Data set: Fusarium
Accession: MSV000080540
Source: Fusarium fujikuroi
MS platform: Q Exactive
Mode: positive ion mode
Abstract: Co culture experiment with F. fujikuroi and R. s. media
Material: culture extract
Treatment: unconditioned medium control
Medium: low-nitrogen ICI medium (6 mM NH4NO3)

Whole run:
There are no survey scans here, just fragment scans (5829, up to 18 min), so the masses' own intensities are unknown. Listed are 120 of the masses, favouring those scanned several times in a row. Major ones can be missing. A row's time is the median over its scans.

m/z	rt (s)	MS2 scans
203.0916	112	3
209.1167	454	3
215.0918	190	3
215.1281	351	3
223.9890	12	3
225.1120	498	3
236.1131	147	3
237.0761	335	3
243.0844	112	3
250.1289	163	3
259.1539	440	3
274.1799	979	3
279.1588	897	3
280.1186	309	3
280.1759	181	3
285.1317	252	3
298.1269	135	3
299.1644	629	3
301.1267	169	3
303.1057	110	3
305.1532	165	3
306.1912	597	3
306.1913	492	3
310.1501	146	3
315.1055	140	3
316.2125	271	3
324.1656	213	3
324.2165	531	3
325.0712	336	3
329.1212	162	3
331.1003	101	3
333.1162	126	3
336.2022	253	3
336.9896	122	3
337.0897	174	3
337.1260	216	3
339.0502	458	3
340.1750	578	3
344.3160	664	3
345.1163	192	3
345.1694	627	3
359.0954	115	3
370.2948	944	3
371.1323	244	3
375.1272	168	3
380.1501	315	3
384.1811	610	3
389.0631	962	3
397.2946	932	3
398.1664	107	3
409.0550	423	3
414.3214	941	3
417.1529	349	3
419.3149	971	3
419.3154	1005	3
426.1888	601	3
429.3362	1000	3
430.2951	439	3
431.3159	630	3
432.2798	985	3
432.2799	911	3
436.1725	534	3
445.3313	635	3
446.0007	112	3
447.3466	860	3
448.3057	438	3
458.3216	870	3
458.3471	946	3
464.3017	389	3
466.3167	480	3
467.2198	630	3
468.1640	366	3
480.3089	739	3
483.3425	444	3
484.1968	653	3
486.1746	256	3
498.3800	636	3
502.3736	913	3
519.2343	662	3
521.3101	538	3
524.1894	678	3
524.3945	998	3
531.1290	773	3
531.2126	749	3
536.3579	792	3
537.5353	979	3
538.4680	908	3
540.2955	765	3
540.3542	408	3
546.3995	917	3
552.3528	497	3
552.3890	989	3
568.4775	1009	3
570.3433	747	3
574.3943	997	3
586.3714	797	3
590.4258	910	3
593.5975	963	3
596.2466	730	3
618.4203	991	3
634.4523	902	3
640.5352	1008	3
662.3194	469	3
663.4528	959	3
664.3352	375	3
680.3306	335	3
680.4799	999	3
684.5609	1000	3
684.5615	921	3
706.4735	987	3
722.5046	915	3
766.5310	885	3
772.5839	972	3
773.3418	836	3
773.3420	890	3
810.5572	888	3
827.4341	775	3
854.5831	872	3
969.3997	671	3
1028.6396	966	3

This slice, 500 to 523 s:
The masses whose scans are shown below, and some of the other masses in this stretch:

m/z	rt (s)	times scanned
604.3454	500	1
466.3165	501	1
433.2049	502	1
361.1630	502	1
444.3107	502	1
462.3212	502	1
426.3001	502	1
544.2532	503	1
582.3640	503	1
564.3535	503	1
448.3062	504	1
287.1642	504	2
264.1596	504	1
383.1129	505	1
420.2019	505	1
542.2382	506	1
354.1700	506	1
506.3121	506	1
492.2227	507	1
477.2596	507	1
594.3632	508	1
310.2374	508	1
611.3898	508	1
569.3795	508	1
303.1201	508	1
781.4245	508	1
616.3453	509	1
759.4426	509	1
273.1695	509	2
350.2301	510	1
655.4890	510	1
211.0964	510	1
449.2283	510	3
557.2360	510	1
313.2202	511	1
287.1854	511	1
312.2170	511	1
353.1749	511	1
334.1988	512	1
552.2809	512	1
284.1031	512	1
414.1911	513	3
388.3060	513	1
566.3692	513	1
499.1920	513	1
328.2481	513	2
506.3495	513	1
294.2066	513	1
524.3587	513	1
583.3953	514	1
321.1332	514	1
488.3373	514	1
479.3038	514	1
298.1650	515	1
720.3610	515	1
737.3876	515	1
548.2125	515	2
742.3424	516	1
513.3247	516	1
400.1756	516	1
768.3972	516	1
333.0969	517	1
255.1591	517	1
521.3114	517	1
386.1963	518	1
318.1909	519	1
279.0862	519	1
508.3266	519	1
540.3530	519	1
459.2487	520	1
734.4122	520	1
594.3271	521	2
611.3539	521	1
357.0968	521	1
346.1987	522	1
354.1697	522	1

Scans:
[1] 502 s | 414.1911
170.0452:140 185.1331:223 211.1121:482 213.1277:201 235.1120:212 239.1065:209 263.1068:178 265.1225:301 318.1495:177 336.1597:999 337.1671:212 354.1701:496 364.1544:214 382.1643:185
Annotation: Composition C23H28NO6+; not identified further.
Peak formulas, by exact mass: m/z 170.0452 C7H8NO4+; m/z 185.1331 C14H17+; m/z 211.1121 C15H15O+; m/z 213.1277 C15H17O+; m/z 235.1120 C17H15O+; m/z 239.1065 C16H15O2+; m/z 263.1068 C18H15O2+; m/z 265.1225 C18H17O2+; m/z 318.1495 C21H20NO2+; m/z 336.1597 C21H22NO3+ (C2H6O3 lost); m/z 337.1671 C18H25O6+ (C5H3N lost); m/z 354.1701 C21H24NO4+ (C2H4O2 lost); m/z 364.1544 C22H22NO4+; m/z 382.1643 C22H24NO5+ (CH4O lost)

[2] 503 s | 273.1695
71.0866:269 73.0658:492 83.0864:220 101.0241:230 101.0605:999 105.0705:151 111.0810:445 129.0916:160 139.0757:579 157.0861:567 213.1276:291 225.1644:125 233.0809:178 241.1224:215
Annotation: Tentative composition C14H25O5+. Another ion of the same compound would help confirm this.
Peak formulas, by exact mass: m/z 71.0866 C5H11+; m/z 73.0658 C4H9O+; m/z 83.0864 C6H11+; m/z 101.0241 C4H5O3+; m/z 101.0605 C5H9O2+; m/z 105.0705 C8H9+; m/z 111.0810 C7H11O+; m/z 129.0916 C7H13O2+; m/z 139.0757 C8H11O2+; m/z 157.0861 C8H13O3+

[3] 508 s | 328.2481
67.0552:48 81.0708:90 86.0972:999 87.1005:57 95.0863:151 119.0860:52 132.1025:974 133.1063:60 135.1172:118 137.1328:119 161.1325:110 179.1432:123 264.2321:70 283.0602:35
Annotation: C18H34NO4+; most likely C18H33NO4 as [M+H]+. No structure assigned.
Peak formulas, by exact mass: m/z 67.0552 C5H7+; m/z 81.0708 C6H9+; m/z 86.0972 C5H12N+; m/z 95.0863 C7H11+; m/z 119.0860 C9H11+; m/z 132.1025 C6H14NO2+; m/z 135.1172 C10H15+; m/z 137.1328 C10H17+; m/z 161.1325 C12H17+; m/z 179.1432 C12H19O+; m/z 264.2321 C17H30NO+ (CH2O2 + H2O lost)

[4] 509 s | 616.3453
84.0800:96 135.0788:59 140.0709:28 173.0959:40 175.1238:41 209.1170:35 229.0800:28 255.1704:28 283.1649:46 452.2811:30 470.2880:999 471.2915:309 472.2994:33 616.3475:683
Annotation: C32H51NNaO9+; most likely C32H51NO9 as [M+Na]+. No structure assigned.
Peak formulas, by exact mass: m/z 135.0788 C7H12NaO+; m/z 173.0959 C12H13O+; m/z 470.2880 C26H41NNaO5+; m/z 616.3475 C32H51NNaO9+ (precursor)

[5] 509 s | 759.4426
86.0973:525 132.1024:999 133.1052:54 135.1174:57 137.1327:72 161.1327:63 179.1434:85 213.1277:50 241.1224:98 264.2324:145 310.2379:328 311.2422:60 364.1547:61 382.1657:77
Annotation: Ranked ion formulas (unconfirmed): C41H63N2O11+ 0.19. Low-mass fragments fit 161.1327 C12H17+, 137.1327 C10H17+, 135.1174 C10H15+, 132.1024 C6H14NO2+, 86.0973 C5H12N+.

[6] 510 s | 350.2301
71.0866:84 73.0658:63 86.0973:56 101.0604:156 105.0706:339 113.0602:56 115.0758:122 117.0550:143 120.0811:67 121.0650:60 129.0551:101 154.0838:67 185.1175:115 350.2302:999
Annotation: Elutes with scan 3, and the two masses fit one molecule, C18H33NO4, as [M+H]+ there and [M+Na]+ here. So this ion is probably C18H33NNaO4+.
Peak formulas, by exact mass: m/z 71.0866 C5H11+; m/z 73.0658 C4H9O+; m/z 86.0973 C5H12N+; m/z 101.0604 C5H9O2+; m/z 105.0706 C8H9+; m/z 113.0602 C6H9O2+; m/z 115.0758 C6H11O2+; m/z 117.0550 C5H9O3+; m/z 120.0811 C8H10N+; m/z 121.0650 C8H9O+; m/z 129.0551 C6H9O3+; m/z 154.0838 C6H13NNaO2+; m/z 185.1175 C10H17O3+; m/z 350.2302 C18H33NNaO4+ (precursor)

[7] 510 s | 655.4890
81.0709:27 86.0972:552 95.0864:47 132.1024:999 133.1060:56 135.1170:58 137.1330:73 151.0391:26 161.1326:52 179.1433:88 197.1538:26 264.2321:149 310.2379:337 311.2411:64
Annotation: Elutes with scan 3, and together they fit one molecule, C18H33NO4, as [M+H]+ there and [2M+H]+ here. So this ion is probably C36H67N2O8+.
Peak formulas, by exact mass: m/z 86.0972 C5H12N+; m/z 95.0864 C7H11+; m/z 132.1024 C6H14NO2+; m/z 135.1170 C10H15+; m/z 137.1330 C10H17+; m/z 161.1326 C12H17+; m/z 179.1433 C12H19O+; m/z 264.2321 C17H30NO+; m/z 310.2379 C18H32NO3+

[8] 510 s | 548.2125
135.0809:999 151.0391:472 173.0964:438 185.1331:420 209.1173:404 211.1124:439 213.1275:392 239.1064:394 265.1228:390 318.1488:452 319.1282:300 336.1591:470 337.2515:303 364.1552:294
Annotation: C27H34NO11+; most likely C27H33NO11 as [M+H]+. No structure assigned.
Peak formulas, by exact mass: m/z 135.0809 C9H11O+; m/z 151.0391 C8H7O3+; m/z 173.0964 C12H13O+; m/z 185.1331 C14H17+; m/z 209.1173 C12H17O3+; m/z 211.1124 C15H15O+; m/z 213.1275 C15H17O+; m/z 239.1064 C16H15O2+; m/z 265.1228 C18H17O2+; m/z 318.1488 C21H20NO2+; m/z 319.1282 C13H21NO8+•; m/z 336.1591 C21H22NO3+; m/z 364.1552 C22H22NO4+

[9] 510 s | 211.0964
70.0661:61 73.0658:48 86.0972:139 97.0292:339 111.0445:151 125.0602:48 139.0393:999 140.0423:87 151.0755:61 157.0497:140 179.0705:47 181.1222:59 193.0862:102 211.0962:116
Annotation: Formula only (level 4): C11H14O4, [M+H]+.
Peak formulas, by exact mass: m/z 73.0658 C4H9O+; m/z 97.0292 C5H5O2+; m/z 111.0445 C6H7O2+; m/z 125.0602 C7H9O2+ (C4H6O2 lost); m/z 139.0393 C7H7O3+ (C4H8O lost); m/z 151.0755 C9H11O2+ (C2H4O2 lost); m/z 157.0497 C7H9O4+ (C4H6 lost); m/z 179.0705 C10H11O3+ (CH4O lost); m/z 193.0862 C11H13O3+ (H2O lost); m/z 211.0962 C11H15O4+ (precursor)

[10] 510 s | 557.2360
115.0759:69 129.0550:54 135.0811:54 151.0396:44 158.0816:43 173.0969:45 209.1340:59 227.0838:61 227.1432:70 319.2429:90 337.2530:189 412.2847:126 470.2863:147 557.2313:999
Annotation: Low-mass fragments fit 158.0816 C7H12NO3+, 135.0811 C9H11O+, 129.0550 C6H9O3+, 115.0759 C6H11O2+.

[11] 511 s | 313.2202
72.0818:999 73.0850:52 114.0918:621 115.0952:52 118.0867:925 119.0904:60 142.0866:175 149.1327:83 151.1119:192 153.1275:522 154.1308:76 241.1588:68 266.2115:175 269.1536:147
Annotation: C17H30NO4+; most likely C17H29NO4 as [M+H]+. No structure assigned. The selected precursor is its M+1 isotope peak.

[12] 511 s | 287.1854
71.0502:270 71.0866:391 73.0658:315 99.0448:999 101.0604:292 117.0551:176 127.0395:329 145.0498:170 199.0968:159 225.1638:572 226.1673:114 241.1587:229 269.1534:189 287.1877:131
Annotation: Low-mass fragments fit 127.0395 C6H7O3+, 117.0551 C5H9O3+, 101.0604 C5H9O2+, 99.0448 C5H7O2+, 73.0658 C4H9O+, 71.0866 C5H11+, 71.0502 C4H7O+.

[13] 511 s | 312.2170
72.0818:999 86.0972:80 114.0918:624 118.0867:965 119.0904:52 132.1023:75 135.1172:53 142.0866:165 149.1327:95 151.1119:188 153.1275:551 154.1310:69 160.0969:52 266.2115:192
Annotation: C17H30NO4+; most likely C17H29NO4 as [M+H]+. No structure assigned. Class: Carboxylic acids and derivatives.
Candidates for C17H29NO4 [M+H]+, with the chance of each: CCCCCC1C(=O)CCC1CC(=O)NC(C(=O)O)C(C)C (in silico) (19%); none of these (81%)
Peak formulas, by exact mass: m/z 72.0818 C4H10N+; m/z 86.0972 C5H12N+; m/z 114.0918 C6H12NO+; m/z 118.0867 C5H12NO2+; m/z 132.1023 C6H14NO2+; m/z 135.1172 C10H15+; m/z 142.0866 C7H12NO2+; m/z 149.1327 C11H17+; m/z 151.1119 C10H15O+; m/z 153.1275 C10H17O+; m/z 160.0969 C7H14NO3+; m/z 266.2115 C16H28NO2+ (CH2O2 lost)

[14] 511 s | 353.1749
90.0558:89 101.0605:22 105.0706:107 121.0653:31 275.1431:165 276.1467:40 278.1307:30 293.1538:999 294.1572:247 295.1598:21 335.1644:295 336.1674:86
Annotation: Precursor ion composition C22H25O4+; no structure assigned.
Peak formulas, by exact mass: m/z 105.0706 C8H9+; m/z 275.1431 C20H19O+ (C2H6O3 lost); m/z 293.1538 C20H21O2+ (C2H4O2 lost); m/z 335.1644 C22H23O3+ (H2O lost)

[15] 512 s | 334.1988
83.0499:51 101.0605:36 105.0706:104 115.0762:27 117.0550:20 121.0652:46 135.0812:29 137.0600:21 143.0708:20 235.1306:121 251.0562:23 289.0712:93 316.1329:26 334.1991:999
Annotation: Comes out with scan 13, and the two masses fit one molecule, C17H29NO4, as [M+H]+ there and [M+Na]+ here. The ion is then C17H29NNaO4+.
Peak formulas, by exact mass: m/z 83.0499 C5H7O+; m/z 101.0605 C5H9O2+; m/z 105.0706 C8H9+; m/z 115.0762 C6H11O2+; m/z 117.0550 C5H9O3+; m/z 121.0652 C8H9O+; m/z 135.0812 C9H11O+; m/z 137.0600 C8H9O2+; m/z 143.0708 C7H11O3+; m/z 235.1306 C12H20NaO3+ (C5H9NO lost); m/z 334.1991 C17H29NNaO4+ (precursor)

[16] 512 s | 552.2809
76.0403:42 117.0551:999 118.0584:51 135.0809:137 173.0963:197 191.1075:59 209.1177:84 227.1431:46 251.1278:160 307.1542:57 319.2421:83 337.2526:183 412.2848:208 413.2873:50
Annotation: Ranked ion formulas (unconfirmed): C28H42NO10+ 0.68. Top candidate: [M+NH4]+ of C28H38O10. Assuming C28H42NO10+: peaks explained: 412.2848 C26H38NO3+, 337.2526 C24H33O+, 319.2421 C24H31+, 307.1542 C17H23O5+, 251.1278 C14H19O4+, 227.1431 C16H19O+, 209.1177 C12H17O3+, 191.1075 C12H15O2+, 173.0963 C12H13O+, 135.0809 C9H11O+, 117.0551 C5H9O3+.

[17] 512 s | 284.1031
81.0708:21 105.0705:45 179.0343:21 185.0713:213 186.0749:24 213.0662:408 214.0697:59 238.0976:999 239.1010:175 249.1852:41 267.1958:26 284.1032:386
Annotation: C15H14N3O3+; most likely C15H13N3O3 as [M+H]+. No structure assigned.
Candidates for C15H13N3O3 [M+H]+, with the chance of each: 2-(9H-pyrido[3,4-b]indole-3-carbonylamino)propanoic acid, CC(NC(=O)c1cc2c(cn1)[nH]c1ccccc12)C(=O)O (29%); CC(NC(=O)c1nccc2c1[nH]c1ccccc12)C(=O)O (in silico) (15%); none of these (56%)
Peak formulas, by exact mass: m/z 105.0705 C8H9+; m/z 185.0713 C11H9N2O+ (C4H5NO2 lost); m/z 213.0662 C12H9N2O2+ (C3H5NO lost); m/z 238.0976 C14H12N3O+ (CH2O2 lost); m/z 284.1032 C15H14N3O3+ (precursor)

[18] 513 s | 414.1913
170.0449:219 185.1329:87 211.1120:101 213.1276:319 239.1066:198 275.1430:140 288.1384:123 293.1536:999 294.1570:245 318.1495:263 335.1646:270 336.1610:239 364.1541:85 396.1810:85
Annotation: Composition C23H28NO6+; not identified further.
Peak formulas, by exact mass: m/z 170.0449 C7H8NO4+; m/z 185.1329 C14H17+; m/z 211.1120 C15H15O+; m/z 213.1276 C15H17O+; m/z 239.1066 C16H15O2+; m/z 275.1430 C20H19O+; m/z 288.1384 C20H18NO+; m/z 293.1536 C20H21O2+; m/z 318.1495 C21H20NO2+; m/z 335.1646 C22H23O3+ (CH5NO3 lost); m/z 336.1610 C21H22NO3+ (C2H6O3 lost); m/z 364.1541 C22H22NO4+; m/z 396.1810 C23H26NO5+ (H2O lost)

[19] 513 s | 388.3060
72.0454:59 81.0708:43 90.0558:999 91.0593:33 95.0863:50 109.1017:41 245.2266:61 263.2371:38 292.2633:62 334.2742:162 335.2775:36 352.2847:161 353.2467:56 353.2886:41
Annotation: Tentative composition C21H42NO5+.
Peak formulas, by exact mass: m/z 72.0454 C3H6NO+; m/z 81.0708 C6H9+; m/z 90.0558 C3H8NO2+; m/z 95.0863 C7H11+; m/z 109.1017 C8H13+; m/z 245.2266 C18H29+; m/z 292.2633 C19H34NO+; m/z 334.2742 C21H36NO2+ (3 H2O lost); m/z 352.2847 C21H38NO3+ (2 H2O lost)

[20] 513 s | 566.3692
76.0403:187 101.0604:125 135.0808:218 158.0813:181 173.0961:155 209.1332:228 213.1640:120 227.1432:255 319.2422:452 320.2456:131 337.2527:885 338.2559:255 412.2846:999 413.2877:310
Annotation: Low-mass fragments fit 135.0808 C9H11O+, 101.0604 C5H9O2+, 76.0403 C2H6NO2+.

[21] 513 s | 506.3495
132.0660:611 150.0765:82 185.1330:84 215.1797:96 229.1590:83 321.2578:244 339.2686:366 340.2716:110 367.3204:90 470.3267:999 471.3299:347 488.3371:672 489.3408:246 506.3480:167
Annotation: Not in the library, but it fragments like Pro-DCA (CC(CCC(=O)N1CCCC1C(=O)O)C1CCC2C3CCC4CC(O)CCC4(C)C3CC(O)C12C) offset by +15.9949 = +O. Ion C29H48NO6+, neutral C29H47NO6. Treat the relationship as a lead only.
Peak formulas, by exact mass: m/z 132.0660 C5H10NO3+; m/z 215.1797 C16H23+; m/z 229.1590 C16H21O+; m/z 339.2686 C24H35O+; m/z 470.3267 C29H44NO4+ (2 H2O lost); m/z 488.3371 C29H46NO5+ (H2O lost); m/z 506.3480 C29H48NO6+ (precursor)

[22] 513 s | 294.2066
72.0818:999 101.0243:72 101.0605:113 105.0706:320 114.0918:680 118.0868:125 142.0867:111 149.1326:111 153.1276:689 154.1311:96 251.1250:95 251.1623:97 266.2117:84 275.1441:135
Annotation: Elutes with scan 13, and together they fit one molecule, C17H29NO4, as [M+H]+ there and [M+H-H2O]+ here. The ion is then C17H28NO3+.
Peak formulas, by exact mass: m/z 72.0818 C4H10N+; m/z 101.0243 C4H5O3+; m/z 101.0605 C5H9O2+; m/z 105.0706 C8H9+; m/z 114.0918 C6H12NO+; m/z 118.0868 C5H12NO2+; m/z 142.0867 C7H12NO2+; m/z 149.1326 C11H17+; m/z 153.1276 C10H17O+; m/z 266.2117 C16H28NO2+ (CO lost)

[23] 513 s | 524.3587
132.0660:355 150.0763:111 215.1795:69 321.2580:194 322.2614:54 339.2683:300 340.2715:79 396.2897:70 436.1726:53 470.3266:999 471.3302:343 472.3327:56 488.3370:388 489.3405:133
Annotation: C29H50NO7+; most likely C29H49NO7 as [M+H]+. No structure assigned.
Candidates for C29H49NO7 [M+H]+, with the chance of each: CC(CCC(=O)NCC(=O)OCC(O)CO)C1CCC2C3CCC4CC(O)CCC4(C)C3CC(O)C12C (in silico) (21%); none of these (79%)
Peak formulas, by exact mass: m/z 132.0660 C5H10NO3+; m/z 150.0763 C5H12NO4+; m/z 215.1795 C16H23+; m/z 396.2897 C26H38NO2+; m/z 470.3266 C29H44NO4+ (3 H2O lost); m/z 488.3370 C29H46NO5+ (2 H2O lost)

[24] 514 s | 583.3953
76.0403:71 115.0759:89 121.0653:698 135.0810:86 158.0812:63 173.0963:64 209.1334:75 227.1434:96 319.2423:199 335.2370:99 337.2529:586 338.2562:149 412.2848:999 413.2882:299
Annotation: Low-mass fragments fit 135.0810 C9H11O+, 121.0653 C8H9O+, 115.0759 C6H11O2+, 76.0403 C2H6NO2+.

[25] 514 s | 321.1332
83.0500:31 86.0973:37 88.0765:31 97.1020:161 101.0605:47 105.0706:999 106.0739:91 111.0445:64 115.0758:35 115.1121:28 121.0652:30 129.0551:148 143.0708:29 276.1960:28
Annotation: C17H21O6+; most likely C17H20O6 as [M+H]+. No structure assigned.
Peak formulas, by exact mass: m/z 97.1020 C7H13+; m/z 101.0605 C5H9O2+; m/z 105.0706 C8H9+; m/z 111.0445 C6H7O2+; m/z 129.0551 C6H9O3+

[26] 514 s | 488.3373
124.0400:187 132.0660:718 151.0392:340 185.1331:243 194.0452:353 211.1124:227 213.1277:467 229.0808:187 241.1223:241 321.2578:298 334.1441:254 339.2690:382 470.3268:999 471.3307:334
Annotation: Composition C29H46NO5+; not identified further.
Peak formulas, by exact mass: m/z 124.0400 C6H6NO2+; m/z 132.0660 C5H10NO3+; m/z 151.0392 C8H7O3+; m/z 185.1331 C14H17+; m/z 194.0452 C9H8NO4+; m/z 211.1124 C15H15O+; m/z 213.1277 C15H17O+; m/z 241.1223 C16H17O2+; m/z 321.2578 C24H33+; m/z 339.2690 C24H35O+; m/z 470.3268 C29H44NO4+ (H2O lost)

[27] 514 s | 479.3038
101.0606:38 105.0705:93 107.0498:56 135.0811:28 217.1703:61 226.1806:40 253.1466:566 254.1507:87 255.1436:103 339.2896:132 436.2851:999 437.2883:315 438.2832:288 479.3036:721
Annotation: Low-mass fragments fit 107.0498 C7H7O+, 105.0705 C8H9+.

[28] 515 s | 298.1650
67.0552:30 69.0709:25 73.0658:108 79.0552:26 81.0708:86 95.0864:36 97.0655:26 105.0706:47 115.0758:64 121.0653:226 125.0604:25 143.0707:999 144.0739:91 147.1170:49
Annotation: C15H24NO5+; most likely C15H20O5 as [M+NH4]+. No structure assigned.
Peak formulas, by exact mass: m/z 73.0658 C4H9O+; m/z 81.0708 C6H9+; m/z 105.0706 C8H9+; m/z 115.0758 C6H11O2+; m/z 121.0653 C8H9O+; m/z 143.0707 C7H11O3+; m/z 147.1170 C11H15+

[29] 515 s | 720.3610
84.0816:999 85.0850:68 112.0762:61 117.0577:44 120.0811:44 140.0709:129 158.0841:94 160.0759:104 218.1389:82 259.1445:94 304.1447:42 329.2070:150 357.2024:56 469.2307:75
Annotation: Low-mass fragments fit 112.0762 C6H10NO+, 84.0816 C5H10N+.

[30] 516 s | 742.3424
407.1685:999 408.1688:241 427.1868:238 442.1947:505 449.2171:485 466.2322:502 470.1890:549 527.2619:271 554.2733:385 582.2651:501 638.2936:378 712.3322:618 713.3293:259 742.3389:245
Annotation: Neutral losses: CH2O to 712.3322.

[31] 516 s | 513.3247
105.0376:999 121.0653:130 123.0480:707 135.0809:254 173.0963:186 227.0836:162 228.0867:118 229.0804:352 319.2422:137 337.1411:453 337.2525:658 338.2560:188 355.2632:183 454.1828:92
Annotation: Low-mass fragments fit 135.0809 C9H11O+, 121.0653 C8H9O+.

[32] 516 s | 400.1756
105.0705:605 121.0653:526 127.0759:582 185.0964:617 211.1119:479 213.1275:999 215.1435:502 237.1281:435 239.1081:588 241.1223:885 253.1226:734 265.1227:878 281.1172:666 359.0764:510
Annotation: C22H26NO6+; most likely C22H25NO6 as [M+H]+. No structure assigned.
Peak formulas, by exact mass: m/z 105.0705 C8H9+; m/z 121.0653 C8H9O+; m/z 127.0759 C7H11O2+; m/z 185.0964 C13H13O+; m/z 211.1119 C15H15O+; m/z 213.1275 C15H17O+; m/z 215.1435 C15H19O+; m/z 237.1281 C17H17O+; m/z 239.1081 C16H15O2+; m/z 241.1223 C16H17O2+; m/z 253.1226 C17H17O2+; m/z 265.1227 C18H17O2+; m/z 281.1172 C18H17O3+

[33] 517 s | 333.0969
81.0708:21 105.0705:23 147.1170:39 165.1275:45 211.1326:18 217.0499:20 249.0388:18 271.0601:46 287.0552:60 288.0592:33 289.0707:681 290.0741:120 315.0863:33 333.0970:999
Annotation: C17H17O7+; most likely C17H16O7 as [M+H]+. No structure assigned.
Peak formulas, by exact mass: m/z 271.0601 C15H11O5+ (C2H6O2 lost); m/z 287.0552 C15H11O6+ (C2H6O lost); m/z 289.0707 C15H13O6+ (C2H4O lost); m/z 315.0863 C17H15O6+ (H2O lost); m/z 333.0970 C17H17O7+ (precursor)

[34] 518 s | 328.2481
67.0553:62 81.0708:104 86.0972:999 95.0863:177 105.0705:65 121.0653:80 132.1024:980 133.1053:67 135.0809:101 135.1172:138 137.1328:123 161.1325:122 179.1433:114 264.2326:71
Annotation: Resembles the [M+H]+ spectrum of FA 12:2 amide of leucine (m/z 310.2377); the precursor differs by +H2O. Ion formula C18H34NO4+. Most simply water added: a hydrated form, or a less dehydrated ion of the same compound, position undetermined. The formula is firmer than the structure.
Peak formulas, by exact mass: m/z 67.0553 C5H7+; m/z 81.0708 C6H9+; m/z 86.0972 C5H12N+; m/z 95.0863 C7H11+; m/z 105.0705 C8H9+; m/z 132.1024 C6H14NO2+; m/z 135.1172 C10H15+; m/z 137.1328 C10H17+; m/z 161.1325 C12H17+; m/z 179.1433 C12H19O+; m/z 264.2326 C17H30NO+ (CH2O2 + H2O lost)

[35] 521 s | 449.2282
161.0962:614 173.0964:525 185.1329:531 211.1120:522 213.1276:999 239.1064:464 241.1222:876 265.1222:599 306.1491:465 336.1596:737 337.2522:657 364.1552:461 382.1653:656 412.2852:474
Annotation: Tentative composition C23H33N2O7+.
Peak formulas, by exact mass: m/z 161.0962 C11H13O+; m/z 173.0964 C12H13O+; m/z 185.1329 C14H17+; m/z 211.1120 C15H15O+; m/z 213.1276 C15H17O+; m/z 239.1064 C16H15O2+; m/z 241.1222 C16H17O2+; m/z 306.1491 C20H20NO2+; m/z 336.1596 C21H22NO3+; m/z 364.1552 C22H22NO4+; m/z 382.1653 C22H24NO5+

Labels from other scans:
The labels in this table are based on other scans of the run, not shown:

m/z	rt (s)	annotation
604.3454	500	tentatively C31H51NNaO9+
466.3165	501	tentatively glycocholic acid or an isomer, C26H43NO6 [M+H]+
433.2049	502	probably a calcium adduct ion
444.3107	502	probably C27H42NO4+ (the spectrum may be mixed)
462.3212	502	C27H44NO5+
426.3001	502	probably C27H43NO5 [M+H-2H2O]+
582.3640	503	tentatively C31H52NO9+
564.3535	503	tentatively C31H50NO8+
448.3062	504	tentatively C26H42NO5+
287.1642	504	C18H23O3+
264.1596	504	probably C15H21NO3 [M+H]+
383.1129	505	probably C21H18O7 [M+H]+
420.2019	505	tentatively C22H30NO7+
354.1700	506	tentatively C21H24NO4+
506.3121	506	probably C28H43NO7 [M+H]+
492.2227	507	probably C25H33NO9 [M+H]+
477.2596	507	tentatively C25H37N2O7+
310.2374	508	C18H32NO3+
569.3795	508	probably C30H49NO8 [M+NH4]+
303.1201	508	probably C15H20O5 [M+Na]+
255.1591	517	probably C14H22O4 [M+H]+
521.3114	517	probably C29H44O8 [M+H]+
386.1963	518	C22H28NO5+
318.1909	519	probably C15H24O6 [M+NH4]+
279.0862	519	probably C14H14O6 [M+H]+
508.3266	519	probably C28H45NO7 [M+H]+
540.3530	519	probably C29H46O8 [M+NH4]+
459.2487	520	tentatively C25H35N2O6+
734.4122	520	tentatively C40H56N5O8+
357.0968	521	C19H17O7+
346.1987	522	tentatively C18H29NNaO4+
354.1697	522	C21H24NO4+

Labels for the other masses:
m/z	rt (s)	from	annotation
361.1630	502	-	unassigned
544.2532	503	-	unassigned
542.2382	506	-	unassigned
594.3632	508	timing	probably [M+H]+ of the molecule that gives 616.3453 (C32H51NO9)
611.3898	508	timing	probably [M+NH4]+ of the molecule that gives 616.3453 (C32H51NO9)
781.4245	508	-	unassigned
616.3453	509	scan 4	probably C32H51NO9 [M+Na]+
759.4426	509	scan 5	unassigned
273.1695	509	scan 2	tentatively C14H25O5+
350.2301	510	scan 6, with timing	probably [M+Na]+ of the molecule that gives 328.2481 (C18H33NO4)
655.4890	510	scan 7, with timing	probably [2M+H]+ of the molecule that gives 328.2481 (C18H33NO4)
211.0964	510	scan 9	probably C11H14O4 [M+H]+
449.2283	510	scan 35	tentatively C23H33N2O7+
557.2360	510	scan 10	unassigned
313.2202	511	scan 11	perhaps an isotope peak of C17H30NO4+
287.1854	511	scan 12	unassigned
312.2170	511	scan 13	probably C17H29NO4 [M+H]+
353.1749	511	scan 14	C22H25O4+
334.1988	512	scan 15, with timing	probably [M+Na]+ of the molecule that gives 312.2170 (C17H29NO4)
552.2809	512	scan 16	unassigned
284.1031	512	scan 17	probably C15H13N3O3 [M+H]+
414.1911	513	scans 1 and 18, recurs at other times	C23H28NO6+ (perhaps background, or a peak's tail)
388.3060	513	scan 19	tentatively C21H42NO5+
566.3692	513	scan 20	unassigned
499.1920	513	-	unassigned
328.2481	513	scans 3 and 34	probably C18H33NO4 [M+H]+
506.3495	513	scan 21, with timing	probably [M+H-H2O]+ of the molecule that gives 524.3587 (C29H49NO7)
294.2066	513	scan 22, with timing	probably [M+H-H2O]+ of the molecule that gives 312.2170 (C17H29NO4)
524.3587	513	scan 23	probably C29H49NO7 [M+H]+
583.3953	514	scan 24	unassigned
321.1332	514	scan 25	probably C17H20O6 [M+H]+
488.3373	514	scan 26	C29H46NO5+
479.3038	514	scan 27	unassigned
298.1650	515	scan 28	probably C15H20O5 [M+NH4]+
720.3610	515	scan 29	unassigned
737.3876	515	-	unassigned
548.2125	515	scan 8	probably C27H33NO11 [M+H]+
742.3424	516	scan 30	unassigned
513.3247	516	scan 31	unassigned
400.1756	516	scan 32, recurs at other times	probably C22H25NO6 [M+H]+ (perhaps background, or a peak's tail)
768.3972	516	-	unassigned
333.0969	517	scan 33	probably C17H16O7 [M+H]+
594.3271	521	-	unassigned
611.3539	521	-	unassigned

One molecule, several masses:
- At 509 s, 3 masses probably come from one molecule, C32H51NO9: 616.3453 [M+Na]+, 594.3632 [M+H]+ and 611.3898 [M+NH4]+.
- At 511 s, 3 masses probably come from one molecule, C17H29NO4: 312.2170 [M+H]+, 334.1988 [M+Na]+ and 294.2066 [M+H-H2O]+.
- At 513 s, 3 masses probably come from one molecule, C18H33NO4: 328.2481 [M+H]+, 350.2301 [M+Na]+ and 655.4890 [2M+H]+.
- At 513 s, 2 masses probably come from one molecule, C29H49NO7: 524.3587 [M+H]+ and 506.3495 [M+H-H2O]+.